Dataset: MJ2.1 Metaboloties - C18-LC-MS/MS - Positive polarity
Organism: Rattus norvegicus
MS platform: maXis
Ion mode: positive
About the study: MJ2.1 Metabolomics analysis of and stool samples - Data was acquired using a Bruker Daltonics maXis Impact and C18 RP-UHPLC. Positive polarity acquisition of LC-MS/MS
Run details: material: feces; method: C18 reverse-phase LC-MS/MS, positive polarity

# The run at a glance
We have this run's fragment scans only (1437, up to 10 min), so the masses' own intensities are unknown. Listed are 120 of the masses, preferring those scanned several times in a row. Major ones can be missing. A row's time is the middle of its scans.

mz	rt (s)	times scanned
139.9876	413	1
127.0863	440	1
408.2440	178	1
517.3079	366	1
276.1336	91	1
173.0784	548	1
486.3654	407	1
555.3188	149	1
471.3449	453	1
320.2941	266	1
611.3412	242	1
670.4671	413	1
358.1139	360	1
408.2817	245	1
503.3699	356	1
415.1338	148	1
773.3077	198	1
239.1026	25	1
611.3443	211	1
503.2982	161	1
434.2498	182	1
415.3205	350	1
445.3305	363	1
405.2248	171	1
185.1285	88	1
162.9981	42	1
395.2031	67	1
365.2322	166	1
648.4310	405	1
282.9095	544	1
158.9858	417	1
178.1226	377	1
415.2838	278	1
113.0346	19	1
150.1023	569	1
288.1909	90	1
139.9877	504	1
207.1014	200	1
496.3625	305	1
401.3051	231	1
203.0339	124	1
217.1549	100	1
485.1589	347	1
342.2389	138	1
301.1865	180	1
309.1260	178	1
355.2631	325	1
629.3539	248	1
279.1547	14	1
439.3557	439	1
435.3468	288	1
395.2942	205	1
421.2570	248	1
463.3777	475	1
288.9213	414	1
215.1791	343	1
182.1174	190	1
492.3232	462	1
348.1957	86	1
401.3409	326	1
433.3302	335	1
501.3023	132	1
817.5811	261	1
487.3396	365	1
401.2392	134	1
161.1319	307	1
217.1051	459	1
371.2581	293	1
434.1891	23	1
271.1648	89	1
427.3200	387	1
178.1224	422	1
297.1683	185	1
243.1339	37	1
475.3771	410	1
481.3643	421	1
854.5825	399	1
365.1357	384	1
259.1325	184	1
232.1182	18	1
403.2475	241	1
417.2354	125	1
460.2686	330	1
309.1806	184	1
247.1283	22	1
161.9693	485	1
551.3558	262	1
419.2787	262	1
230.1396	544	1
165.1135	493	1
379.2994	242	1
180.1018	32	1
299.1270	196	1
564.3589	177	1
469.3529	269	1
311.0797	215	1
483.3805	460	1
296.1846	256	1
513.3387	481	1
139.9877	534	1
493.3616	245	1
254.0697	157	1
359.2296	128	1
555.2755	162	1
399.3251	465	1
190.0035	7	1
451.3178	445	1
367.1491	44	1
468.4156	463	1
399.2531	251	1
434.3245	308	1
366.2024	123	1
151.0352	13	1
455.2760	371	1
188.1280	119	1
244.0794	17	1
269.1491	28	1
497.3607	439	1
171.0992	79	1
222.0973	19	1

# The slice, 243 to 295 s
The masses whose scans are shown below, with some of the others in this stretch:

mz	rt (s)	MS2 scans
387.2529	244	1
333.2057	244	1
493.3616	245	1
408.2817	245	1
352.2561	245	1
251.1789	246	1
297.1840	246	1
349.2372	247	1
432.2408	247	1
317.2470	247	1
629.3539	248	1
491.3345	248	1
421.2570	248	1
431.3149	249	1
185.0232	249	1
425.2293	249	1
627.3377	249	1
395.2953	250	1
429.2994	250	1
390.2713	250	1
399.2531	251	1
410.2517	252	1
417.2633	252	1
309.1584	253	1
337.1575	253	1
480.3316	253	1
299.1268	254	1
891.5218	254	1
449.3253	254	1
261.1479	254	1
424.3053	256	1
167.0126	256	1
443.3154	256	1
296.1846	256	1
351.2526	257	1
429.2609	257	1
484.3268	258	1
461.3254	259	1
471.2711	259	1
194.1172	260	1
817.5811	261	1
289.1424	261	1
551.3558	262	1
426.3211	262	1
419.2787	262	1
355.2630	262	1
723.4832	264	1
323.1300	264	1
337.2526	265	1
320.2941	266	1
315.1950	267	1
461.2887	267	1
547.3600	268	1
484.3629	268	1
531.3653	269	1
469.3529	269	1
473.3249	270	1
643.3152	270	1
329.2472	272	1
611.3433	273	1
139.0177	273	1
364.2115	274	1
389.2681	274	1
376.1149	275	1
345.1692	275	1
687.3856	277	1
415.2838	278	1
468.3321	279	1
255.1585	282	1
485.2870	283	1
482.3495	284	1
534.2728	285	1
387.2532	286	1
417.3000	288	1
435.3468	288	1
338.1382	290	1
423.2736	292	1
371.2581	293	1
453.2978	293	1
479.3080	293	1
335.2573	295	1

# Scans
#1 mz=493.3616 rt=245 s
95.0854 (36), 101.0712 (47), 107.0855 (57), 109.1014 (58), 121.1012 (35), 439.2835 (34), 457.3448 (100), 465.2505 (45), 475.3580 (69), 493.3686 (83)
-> By mass alone: 121.1012 C9H13+, 109.1014 C8H13+, 107.0855 C8H11+, 101.0712 C4H9N2O+, 95.0854 C7H11+.

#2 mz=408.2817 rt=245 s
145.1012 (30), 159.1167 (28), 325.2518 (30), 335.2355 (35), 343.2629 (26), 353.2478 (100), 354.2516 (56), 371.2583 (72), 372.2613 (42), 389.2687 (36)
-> Neutral losses: 2 H2O to 372.2613, 3 H2O to 354.2516. By mass alone: 159.1167 C12H15+, 145.1012 C11H13+.

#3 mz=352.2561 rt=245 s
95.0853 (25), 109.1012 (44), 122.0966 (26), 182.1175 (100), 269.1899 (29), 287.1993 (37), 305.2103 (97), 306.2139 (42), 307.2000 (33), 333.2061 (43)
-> Tentative composition C21H35O4+. The selected precursor is its M+1 isotope peak. Confidence 0.64.

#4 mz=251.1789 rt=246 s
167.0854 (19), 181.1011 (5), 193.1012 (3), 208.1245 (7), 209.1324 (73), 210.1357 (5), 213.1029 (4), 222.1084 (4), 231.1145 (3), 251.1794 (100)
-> Ion formula C19H23+; adduct and structure open. May be an in-source fragment. Confidence 1.00.
Peaks:
167.0854 C13H11+ loss of C6H12
181.1011 C14H13+ loss of C5H10
209.1324 C16H17+ loss of C3H6
251.1794 precursor

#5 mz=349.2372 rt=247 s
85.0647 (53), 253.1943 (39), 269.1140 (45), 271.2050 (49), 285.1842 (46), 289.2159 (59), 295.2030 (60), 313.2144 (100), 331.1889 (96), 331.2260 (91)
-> Ion formula C21H33O4+; adduct and structure open. Confidence 1.00.
Peaks:
85.0647 C5H9O+
253.1943 C19H25+
271.2050 C19H27O+ loss of C2H6O3
285.1842 C19H25O2+
289.2159 C19H29O2+ loss of C2H4O2
331.2260 C21H31O3+ loss of H2O

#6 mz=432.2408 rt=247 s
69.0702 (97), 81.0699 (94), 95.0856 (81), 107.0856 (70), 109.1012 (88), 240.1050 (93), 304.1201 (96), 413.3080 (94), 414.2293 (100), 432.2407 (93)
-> Tentative composition C21H38NO6S+. Confidence 0.50.
Peaks:
69.0702 C5H9+
81.0699 C6H9+
95.0856 C7H11+
107.0856 C8H11+
109.1012 C8H13+
240.1050 C12H18NO2S+
304.1201 C13H22NO5S+
414.2293 C21H36NO5S+ loss of H2O
432.2407 precursor

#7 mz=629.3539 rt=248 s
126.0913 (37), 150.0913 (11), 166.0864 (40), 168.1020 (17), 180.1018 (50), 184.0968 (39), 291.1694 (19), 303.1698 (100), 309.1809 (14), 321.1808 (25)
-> Tentative composition C33H49N4O8+. Confidence 0.59.
Peaks:
126.0913 C7H12NO+
150.0913 C9H12NO+
166.0864 C9H12NO2+
168.1020 C9H14NO2+
180.1018 C10H14NO2+
184.0968 C9H14NO3+
291.1694 C16H23N2O3+
303.1698 C17H23N2O3+
309.1809 C16H25N2O4+
321.1808 C17H25N2O4+

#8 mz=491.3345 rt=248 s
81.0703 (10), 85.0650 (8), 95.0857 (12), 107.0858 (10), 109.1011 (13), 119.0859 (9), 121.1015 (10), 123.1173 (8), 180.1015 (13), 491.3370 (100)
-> Tentative composition C27H48NaO6+. Confidence 0.50.
Peaks:
81.0703 C6H9+
85.0650 C5H9O+
95.0857 C7H11+
107.0858 C8H11+
109.1011 C8H13+
119.0859 C9H11+
121.1015 C9H13+
123.1173 C9H15+
491.3370 precursor

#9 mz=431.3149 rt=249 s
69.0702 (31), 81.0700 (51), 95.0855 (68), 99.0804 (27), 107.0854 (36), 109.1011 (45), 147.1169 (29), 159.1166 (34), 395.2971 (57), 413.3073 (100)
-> By mass alone: 159.1166 C12H15+, 147.1169 C11H15+, 109.1011 C8H13+, 107.0854 C8H11+, 99.0804 C6H11O+, 95.0855 C7H11+, 81.0700 C6H9+, 69.0702 C5H9+.

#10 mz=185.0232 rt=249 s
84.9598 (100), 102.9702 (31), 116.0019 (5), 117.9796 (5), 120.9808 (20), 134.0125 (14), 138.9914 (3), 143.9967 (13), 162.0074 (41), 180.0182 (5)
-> Reads as calcium adduct ion (CaC5H9N2O3+). Confidence 0.93.

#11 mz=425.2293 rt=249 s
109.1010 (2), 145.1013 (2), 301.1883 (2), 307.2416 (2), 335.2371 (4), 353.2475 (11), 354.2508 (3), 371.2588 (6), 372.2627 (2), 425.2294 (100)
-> Tentatively Dehydrocholic acid, CC(CCC(=O)O)C1CCC2C3C(=O)CC4CC(=O)CCC4(C)C3CC(=O)C12C or a related isomer (C24H34O5, [M+Na]+). Confidence 0.59.
Peaks:
109.1010 C8H13+
145.1013 C11H13+
307.2416 C23H31+
425.2294 precursor
Ranked candidates for C24H34O5 [M+Na]+:
Dehydrocholic acid, CC(CCC(=O)O)C1CCC2C3C(=O)CC4CC(=O)CCC4(C)C3CC(=O)C12C, p=11%
Telocinobufagin, CC12CCC(O)CC1(O)CCC1C2CCC2(C)C(c3ccc(=O)oc3)CCC12O, p=8%
Gamabufotalin, CC12CCC(O)CC1CCC1C2C(O)CC2(C)C(c3ccc(=O)oc3)CCC12O, p=8%
12alpha-hydroxybufalin, CC12CCC(O)CC1CCC1C2CC(O)C2(C)C(c3ccc(=O)oc3)CCC12O, p=6%
Bufogenin B, CC12CCC(O)CC1CCC1C2CCC2(C)C(c3ccc(=O)oc3)C(O)CC12O, p=5%
not listed, p=62%

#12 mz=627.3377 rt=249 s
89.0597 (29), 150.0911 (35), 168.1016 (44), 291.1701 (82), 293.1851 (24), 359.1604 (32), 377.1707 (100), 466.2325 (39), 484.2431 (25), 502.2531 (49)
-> C33H47N4O8+; most likely C33H46N4O8 as [M+H]+. No structure assigned. Confidence 0.94. Likely class: Tetrapyrroles and derivatives.
Peaks:
150.0911 C9H12NO+
168.1016 C9H14NO2+
291.1701 C16H23N2O3+
293.1851 C16H25N2O3+
359.1604 C19H23N2O5+
377.1707 C19H25N2O6+
466.2325 C26H32N3O5+
484.2431 C26H34N3O6+
502.2531 C26H36N3O7+

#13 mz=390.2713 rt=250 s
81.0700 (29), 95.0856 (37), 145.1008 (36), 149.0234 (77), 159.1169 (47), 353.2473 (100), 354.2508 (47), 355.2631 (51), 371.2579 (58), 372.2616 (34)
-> [M+H-2H2O]+ of C24H40O6; probably CC(CCC(=O)O)C1CCC2C3C(O)C(O)C4CC(O)CCC4(C)C3CC(O)C12C or a near isomer. Confidence 0.75. Likely class: Steroids and steroid derivatives. The selected precursor is its M+1 isotope peak.

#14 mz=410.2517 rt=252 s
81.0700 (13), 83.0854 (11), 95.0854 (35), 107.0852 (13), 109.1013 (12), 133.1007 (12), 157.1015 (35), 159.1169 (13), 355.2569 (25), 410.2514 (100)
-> Ion formula C22H36NO6+; adduct and structure open. Confidence 0.98.
Peaks:
81.0700 C6H9+
83.0854 C6H11+
95.0854 C7H11+
107.0852 C8H11+
109.1013 C8H13+
133.1007 C10H13+
157.1015 C12H13+
159.1169 C12H15+
410.2514 precursor

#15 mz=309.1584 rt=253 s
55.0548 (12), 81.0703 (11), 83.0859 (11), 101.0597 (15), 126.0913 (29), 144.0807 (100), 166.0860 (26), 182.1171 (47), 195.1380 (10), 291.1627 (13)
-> By mass alone: 144.0807 C10H10N+, 126.0913 C7H12NO+, 101.0597 C5H9O2+, 83.0859 C6H11+, 81.0703 C6H9+, 55.0548 C4H7+. Formula candidates: C19H21N2O2+ 0.14.

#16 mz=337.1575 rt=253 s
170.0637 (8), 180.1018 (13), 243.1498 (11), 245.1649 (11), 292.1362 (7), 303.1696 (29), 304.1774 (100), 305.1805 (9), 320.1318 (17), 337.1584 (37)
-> Best formula C17H24N2O3S as [M+H]+; not identified further.
Peaks:
170.0637 C8H12NOS+
180.1018 C10H14NO2+
243.1498 C15H19N2O+ loss of C2H6O2S
245.1649 C15H21N2O+ loss of C2H4O2S
292.1362 C16H22NO2S+ loss of CH3NO
303.1696 C17H23N2O3+ loss of H2S
304.1774 C17H24N2O3+•
320.1318 C17H22NO3S+ loss of NH3
337.1584 precursor

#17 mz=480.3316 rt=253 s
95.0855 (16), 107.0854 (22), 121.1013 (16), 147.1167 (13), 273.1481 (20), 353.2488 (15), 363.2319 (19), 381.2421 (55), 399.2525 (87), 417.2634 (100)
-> C27H46NO6+; most likely C27H42O6 as [M+NH4]+. No structure assigned. Confidence 0.82.
Peaks:
95.0855 C7H11+
107.0854 C8H11+
121.1013 C9H13+
147.1167 C11H15+
353.2488 C24H33O2+
363.2319 C25H31O2+
381.2421 C25H33O3+
399.2525 C25H35O4+
417.2634 C25H37O5+

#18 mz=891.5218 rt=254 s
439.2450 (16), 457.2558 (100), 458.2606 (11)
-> Tentative composition C50H76NaO12+. Confidence 0.74.
Peaks:
439.2450 C25H36NaO5+
457.2558 C25H38NaO6+

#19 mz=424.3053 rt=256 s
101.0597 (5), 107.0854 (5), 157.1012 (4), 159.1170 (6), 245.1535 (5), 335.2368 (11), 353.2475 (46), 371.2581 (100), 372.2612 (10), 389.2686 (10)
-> [M+NH4]+ of C24H38O5; best candidate, uncertain: 3-Dehydrocholic acid, CC(CCC(=O)O)C1CCC2C3C(O)CC4CC(=O)CCC4(C)C3CC(O)C12C. Confidence 0.52. Likely class: Steroids and steroid derivatives.
Peaks:
101.0597 C5H9O2+
107.0854 C8H11+
157.1012 C12H13+
159.1170 C12H15+
335.2368 C24H31O+
353.2475 C24H33O2+
371.2581 C24H35O3+ loss of 2 H2O + NH3
389.2686 C24H37O4+ loss of H2O + NH3
Ranked candidates for C24H38O5 [M+NH4]+:
3-Dehydrocholic acid, CC(CCC(=O)O)C1CCC2C3C(O)CC4CC(=O)CCC4(C)C3CC(O)C12C, p=52%
6alpha,7alpha-Dihydroxy-3-oxo-5beta-cholan-24-oic Acid, CC(CCC(=O)O)C1CCC2C3C(O)C(O)C4CC(=O)CCC4(C)C3CCC12C, p=6%
6beta,12alpha-Dihydroxy-3-oxo-5beta-cholan-24-oic Acid, CC(CCC(=O)O)C1CCC2C3CC(O)C4CC(=O)CCC4(C)C3CC(O)C12C, p=5%
CC(CCC(=O)O)C1CCC2C3CCC4CC(O)CC(=O)C4(C)C3CC(O)C12C, p=5%
not listed, p=32%

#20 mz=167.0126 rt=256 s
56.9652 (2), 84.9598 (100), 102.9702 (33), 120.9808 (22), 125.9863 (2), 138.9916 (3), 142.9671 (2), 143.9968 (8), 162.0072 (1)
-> Likely inorganic or metal-containing ion. Confidence 0.80.

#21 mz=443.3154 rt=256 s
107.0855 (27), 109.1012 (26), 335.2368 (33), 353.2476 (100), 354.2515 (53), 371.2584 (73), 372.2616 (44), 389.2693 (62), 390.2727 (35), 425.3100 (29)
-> Ion formula C28H43O4+; adduct and structure open. A better scan would help confirm this. Confidence 0.97.
Peaks:
107.0855 C8H11+
109.1012 C8H13+
353.2476 C24H33O2+ loss of C4H10O2
371.2584 C24H35O3+ loss of C4H8O
389.2693 C24H37O4+ loss of C4H6

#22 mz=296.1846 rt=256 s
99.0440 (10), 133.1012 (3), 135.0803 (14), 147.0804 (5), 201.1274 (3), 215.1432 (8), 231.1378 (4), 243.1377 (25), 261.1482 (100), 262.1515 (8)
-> Tentative composition C16H26NO4+. Confidence 0.52.
Peaks:
99.0440 C5H7O2+
135.0803 C9H11O+
147.0804 C10H11O+
215.1432 C15H19O+
243.1377 C16H19O2+ loss of 2 H2O + NH3
261.1482 C16H21O3+ loss of H2O + NH3

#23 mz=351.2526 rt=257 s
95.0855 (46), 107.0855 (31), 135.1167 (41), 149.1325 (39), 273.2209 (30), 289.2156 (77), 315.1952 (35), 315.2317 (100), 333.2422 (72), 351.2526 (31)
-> Ion formula C21H35O4+; adduct and structure open. Confidence 0.99.
Peaks:
95.0855 C7H11+
107.0855 C8H11+
135.1167 C10H15+
149.1325 C11H17+
273.2209 C19H29O+ loss of C2H6O3
289.2156 C19H29O2+ loss of C2H6O2
315.2317 C21H31O2+ loss of 2 H2O
333.2422 C21H33O3+ loss of H2O
351.2526 precursor
Ranked candidates:
CC12CCC(O)CC1CCC1C2CCC2(C)C1CCC2(O)CC(=O)O as [M+H]+, p=18%
Beta-Cortol, CC12CCC(O)CC1CCC1C2C(O)CC2(C)C1CCC2(O)C(O)CO as [M+H-H2O]+, p=5%
not listed, p=77%

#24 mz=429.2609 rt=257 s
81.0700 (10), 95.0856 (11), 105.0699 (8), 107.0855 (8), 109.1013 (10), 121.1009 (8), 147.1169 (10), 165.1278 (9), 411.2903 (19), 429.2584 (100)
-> Elutes with scan 19, and together they fit one molecule, C24H38O5, as [M+NH4]+ there and [M+Na]+ here. Going by this scan only: By mass alone: 165.1278 C11H17O+, 147.1169 C11H15+, 121.1009 C9H13+, 109.1013 C8H13+, 107.0855 C8H11+, 105.0699 C8H9+, 95.0856 C7H11+, 81.0700 C6H9+.

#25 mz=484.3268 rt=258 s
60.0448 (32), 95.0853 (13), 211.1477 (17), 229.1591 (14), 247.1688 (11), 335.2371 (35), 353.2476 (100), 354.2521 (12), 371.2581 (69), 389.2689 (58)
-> Formula candidates: C26H46NO7+ 0.74. Under C26H46NO7+: fragment formulas: 389.2689 C24H37O4+, 371.2581 C24H35O3+, 353.2476 C24H33O2+, 335.2371 C24H31O+, 247.1688 C16H23O2+, 229.1591 C16H21O+, 211.1477 C16H19+, 95.0853 C7H11+, 60.0448 C2H6NO+.

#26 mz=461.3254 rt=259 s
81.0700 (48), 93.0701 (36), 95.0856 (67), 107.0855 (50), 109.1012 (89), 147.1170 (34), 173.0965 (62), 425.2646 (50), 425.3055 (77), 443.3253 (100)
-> Tentative composition C28H45O5+. Confidence 0.54.
Peaks:
81.0700 C6H9+
93.0701 C7H9+
95.0856 C7H11+
107.0855 C8H11+
109.1012 C8H13+
147.1170 C11H15+
173.0965 C12H13O+
425.3055 C28H41O3+ loss of 2 H2O

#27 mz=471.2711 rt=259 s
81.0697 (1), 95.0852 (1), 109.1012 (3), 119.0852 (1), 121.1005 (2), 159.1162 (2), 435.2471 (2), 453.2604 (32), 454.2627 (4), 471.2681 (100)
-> Neutral losses: H2O to 453.2604. By mass alone: 109.1012 C8H13+. Formula candidates: C26H40NaO6+ 0.39; C23H39N2O8+ 0.36.

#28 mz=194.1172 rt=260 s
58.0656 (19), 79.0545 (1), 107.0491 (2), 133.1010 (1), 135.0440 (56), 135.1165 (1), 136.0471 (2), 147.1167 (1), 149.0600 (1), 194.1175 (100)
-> [M]+ of C11H16NO2; best candidate, uncertain: (4-carboxyphenyl)methyl-trimethylazanium, C[N+](C)(C)Cc1ccc(C(=O)O)cc1. Confidence 0.57.
Peaks:
58.0656 C3H8N+
135.0440 C8H7O2+ loss of C3H9N
194.1175 precursor
Ranked candidates for C11H16NO2 [M]+:
(4-carboxyphenyl)methyl-trimethylazanium, C[N+](C)(C)Cc1ccc(C(=O)O)cc1, p=57%
(3-carboxyphenyl)methyl-trimethylazanium, C[N+](C)(C)Cc1cccc(C(=O)O)c1, p=6%
not listed, p=37%

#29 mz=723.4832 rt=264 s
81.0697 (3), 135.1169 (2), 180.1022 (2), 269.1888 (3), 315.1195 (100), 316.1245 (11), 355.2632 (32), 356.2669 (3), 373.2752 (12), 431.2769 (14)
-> Formula candidates: C36H73N2O8P2+ 0.13.

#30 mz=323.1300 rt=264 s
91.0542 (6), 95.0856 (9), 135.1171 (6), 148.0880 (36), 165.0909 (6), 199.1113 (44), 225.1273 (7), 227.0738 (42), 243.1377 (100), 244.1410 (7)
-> By mass alone: 135.1171 C10H15+, 95.0856 C7H11+, 91.0542 C7H7+. Formula candidates: C17H23O4S+ 0.39.

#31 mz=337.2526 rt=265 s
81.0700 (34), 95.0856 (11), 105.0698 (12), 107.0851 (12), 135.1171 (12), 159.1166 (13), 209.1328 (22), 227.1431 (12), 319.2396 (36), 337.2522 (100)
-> Tentative composition C24H33O+. A better scan would help confirm this. Confidence 0.90.
Peaks:
81.0700 C6H9+
95.0856 C7H11+
105.0698 C8H9+
107.0851 C8H11+
135.1171 C10H15+
159.1166 C12H15+
209.1328 C16H17+
227.1431 C16H19O+
337.2522 precursor

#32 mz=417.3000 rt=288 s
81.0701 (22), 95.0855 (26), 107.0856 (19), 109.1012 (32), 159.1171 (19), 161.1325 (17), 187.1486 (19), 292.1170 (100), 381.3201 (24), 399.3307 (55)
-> Tentative composition C26H41O4+. Confidence 0.61.
Peaks:
81.0701 C6H9+
95.0855 C7H11+
107.0856 C8H11+
109.1012 C8H13+
159.1171 C12H15+
161.1325 C12H17+
187.1486 C14H19+

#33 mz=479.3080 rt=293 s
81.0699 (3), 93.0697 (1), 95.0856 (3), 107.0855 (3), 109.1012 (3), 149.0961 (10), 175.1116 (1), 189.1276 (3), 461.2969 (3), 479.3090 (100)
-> Neutral losses: H2O to 461.2969. By mass alone: 149.0961 C10H13O+, 109.1012 C8H13+, 107.0855 C8H11+, 95.0856 C7H11+, 93.0697 C7H9+, 81.0699 C6H9+. Formula candidates: C21H43N4O8+ 0.19.

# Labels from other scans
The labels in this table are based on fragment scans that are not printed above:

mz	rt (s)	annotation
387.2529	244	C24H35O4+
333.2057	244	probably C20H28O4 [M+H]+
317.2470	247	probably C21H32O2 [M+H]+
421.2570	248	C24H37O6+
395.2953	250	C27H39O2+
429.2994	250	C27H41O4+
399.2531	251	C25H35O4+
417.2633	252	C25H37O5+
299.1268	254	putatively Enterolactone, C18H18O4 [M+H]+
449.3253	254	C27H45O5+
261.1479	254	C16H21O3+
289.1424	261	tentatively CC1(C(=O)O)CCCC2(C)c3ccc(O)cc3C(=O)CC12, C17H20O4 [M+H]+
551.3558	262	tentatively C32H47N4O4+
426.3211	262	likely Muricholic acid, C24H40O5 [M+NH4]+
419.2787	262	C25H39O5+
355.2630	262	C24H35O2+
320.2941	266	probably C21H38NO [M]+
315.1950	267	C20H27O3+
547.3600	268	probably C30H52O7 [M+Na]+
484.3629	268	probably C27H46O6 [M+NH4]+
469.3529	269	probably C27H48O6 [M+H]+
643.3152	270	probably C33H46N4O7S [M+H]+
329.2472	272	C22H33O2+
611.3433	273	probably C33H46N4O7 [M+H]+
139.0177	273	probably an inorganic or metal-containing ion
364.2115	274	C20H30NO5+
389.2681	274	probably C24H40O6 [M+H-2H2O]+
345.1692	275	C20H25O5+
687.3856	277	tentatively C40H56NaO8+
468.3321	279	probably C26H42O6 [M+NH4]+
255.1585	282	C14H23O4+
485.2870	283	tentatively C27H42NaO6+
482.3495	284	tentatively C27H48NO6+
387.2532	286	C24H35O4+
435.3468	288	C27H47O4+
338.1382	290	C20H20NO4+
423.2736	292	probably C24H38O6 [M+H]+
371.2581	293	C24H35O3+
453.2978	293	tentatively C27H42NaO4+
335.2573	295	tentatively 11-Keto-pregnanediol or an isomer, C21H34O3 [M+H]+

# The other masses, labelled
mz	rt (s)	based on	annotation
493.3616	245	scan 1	unlabelled
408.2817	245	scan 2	unlabelled
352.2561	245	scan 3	perhaps an isotope peak of C21H35O4+
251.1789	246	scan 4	C19H23+
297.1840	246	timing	probably [M+H-2H2O]+ of the molecule that gives 333.2057 (C20H28O4)
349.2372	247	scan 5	C21H33O4+
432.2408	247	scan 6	tentatively C21H38NO6S+
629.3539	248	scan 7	tentatively C33H49N4O8+
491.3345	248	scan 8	tentatively C27H48NaO6+
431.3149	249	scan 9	unlabelled
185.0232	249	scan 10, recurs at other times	probably a calcium adduct ion (perhaps background, or a peak's tail)
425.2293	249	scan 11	tentatively Dehydrocholic acid or an isomer, C24H34O5 [M+Na]+
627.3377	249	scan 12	probably C33H46N4O8 [M+H]+
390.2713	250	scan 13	perhaps an isotope peak of C24H37O4+
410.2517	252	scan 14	C22H36NO6+
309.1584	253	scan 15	unlabelled
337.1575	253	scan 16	probably C17H24N2O3S [M+H]+
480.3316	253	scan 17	probably C27H42O6 [M+NH4]+
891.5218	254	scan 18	tentatively C50H76NaO12+
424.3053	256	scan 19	tentatively 3-Dehydrocholic acid, C24H38O5 [M+NH4]+
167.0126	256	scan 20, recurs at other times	probably an inorganic or metal-containing ion (perhaps background, or a peak's tail)
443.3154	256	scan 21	probably C28H43O4+
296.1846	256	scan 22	tentatively C16H26NO4+
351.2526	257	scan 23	C21H35O4+
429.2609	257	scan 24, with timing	probably [M+Na]+ of the molecule that gives 424.3053 (tentatively 3-Dehydrocholic acid)
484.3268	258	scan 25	unlabelled
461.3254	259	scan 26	tentatively C28H45O5+
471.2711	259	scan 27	unlabelled
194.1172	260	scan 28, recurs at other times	tentatively (4-carboxyphenyl)methyl-trimethylazanium, C11H16NO2 [M]+, usually a lab contaminant (perhaps background, or a peak's tail)
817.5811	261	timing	probably [2M+H]+ of the molecule that gives 426.3211 (likely Muricholic acid)
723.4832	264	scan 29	unlabelled
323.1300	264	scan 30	unlabelled
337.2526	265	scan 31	tentatively C24H33O+
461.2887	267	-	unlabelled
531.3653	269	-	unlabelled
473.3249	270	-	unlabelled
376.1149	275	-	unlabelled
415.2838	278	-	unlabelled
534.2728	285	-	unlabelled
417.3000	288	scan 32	tentatively C26H41O4+
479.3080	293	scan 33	unlabelled

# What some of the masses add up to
- At 244 s, 2 masses probably come from one molecule, C20H28O4: 333.2057 [M+H]+ and 297.1840 [M+H-2H2O]+.
- At 256 s, 2 masses probably come from one molecule, tentatively 3-Dehydrocholic acid (C24H38O5): 424.3053 [M+NH4]+ and 429.2609 [M+Na]+.
- At 262 s, 2 masses probably come from one molecule, likely Muricholic acid (C24H40O5): 426.3211 [M+NH4]+ and 817.5811 [2M+H]+.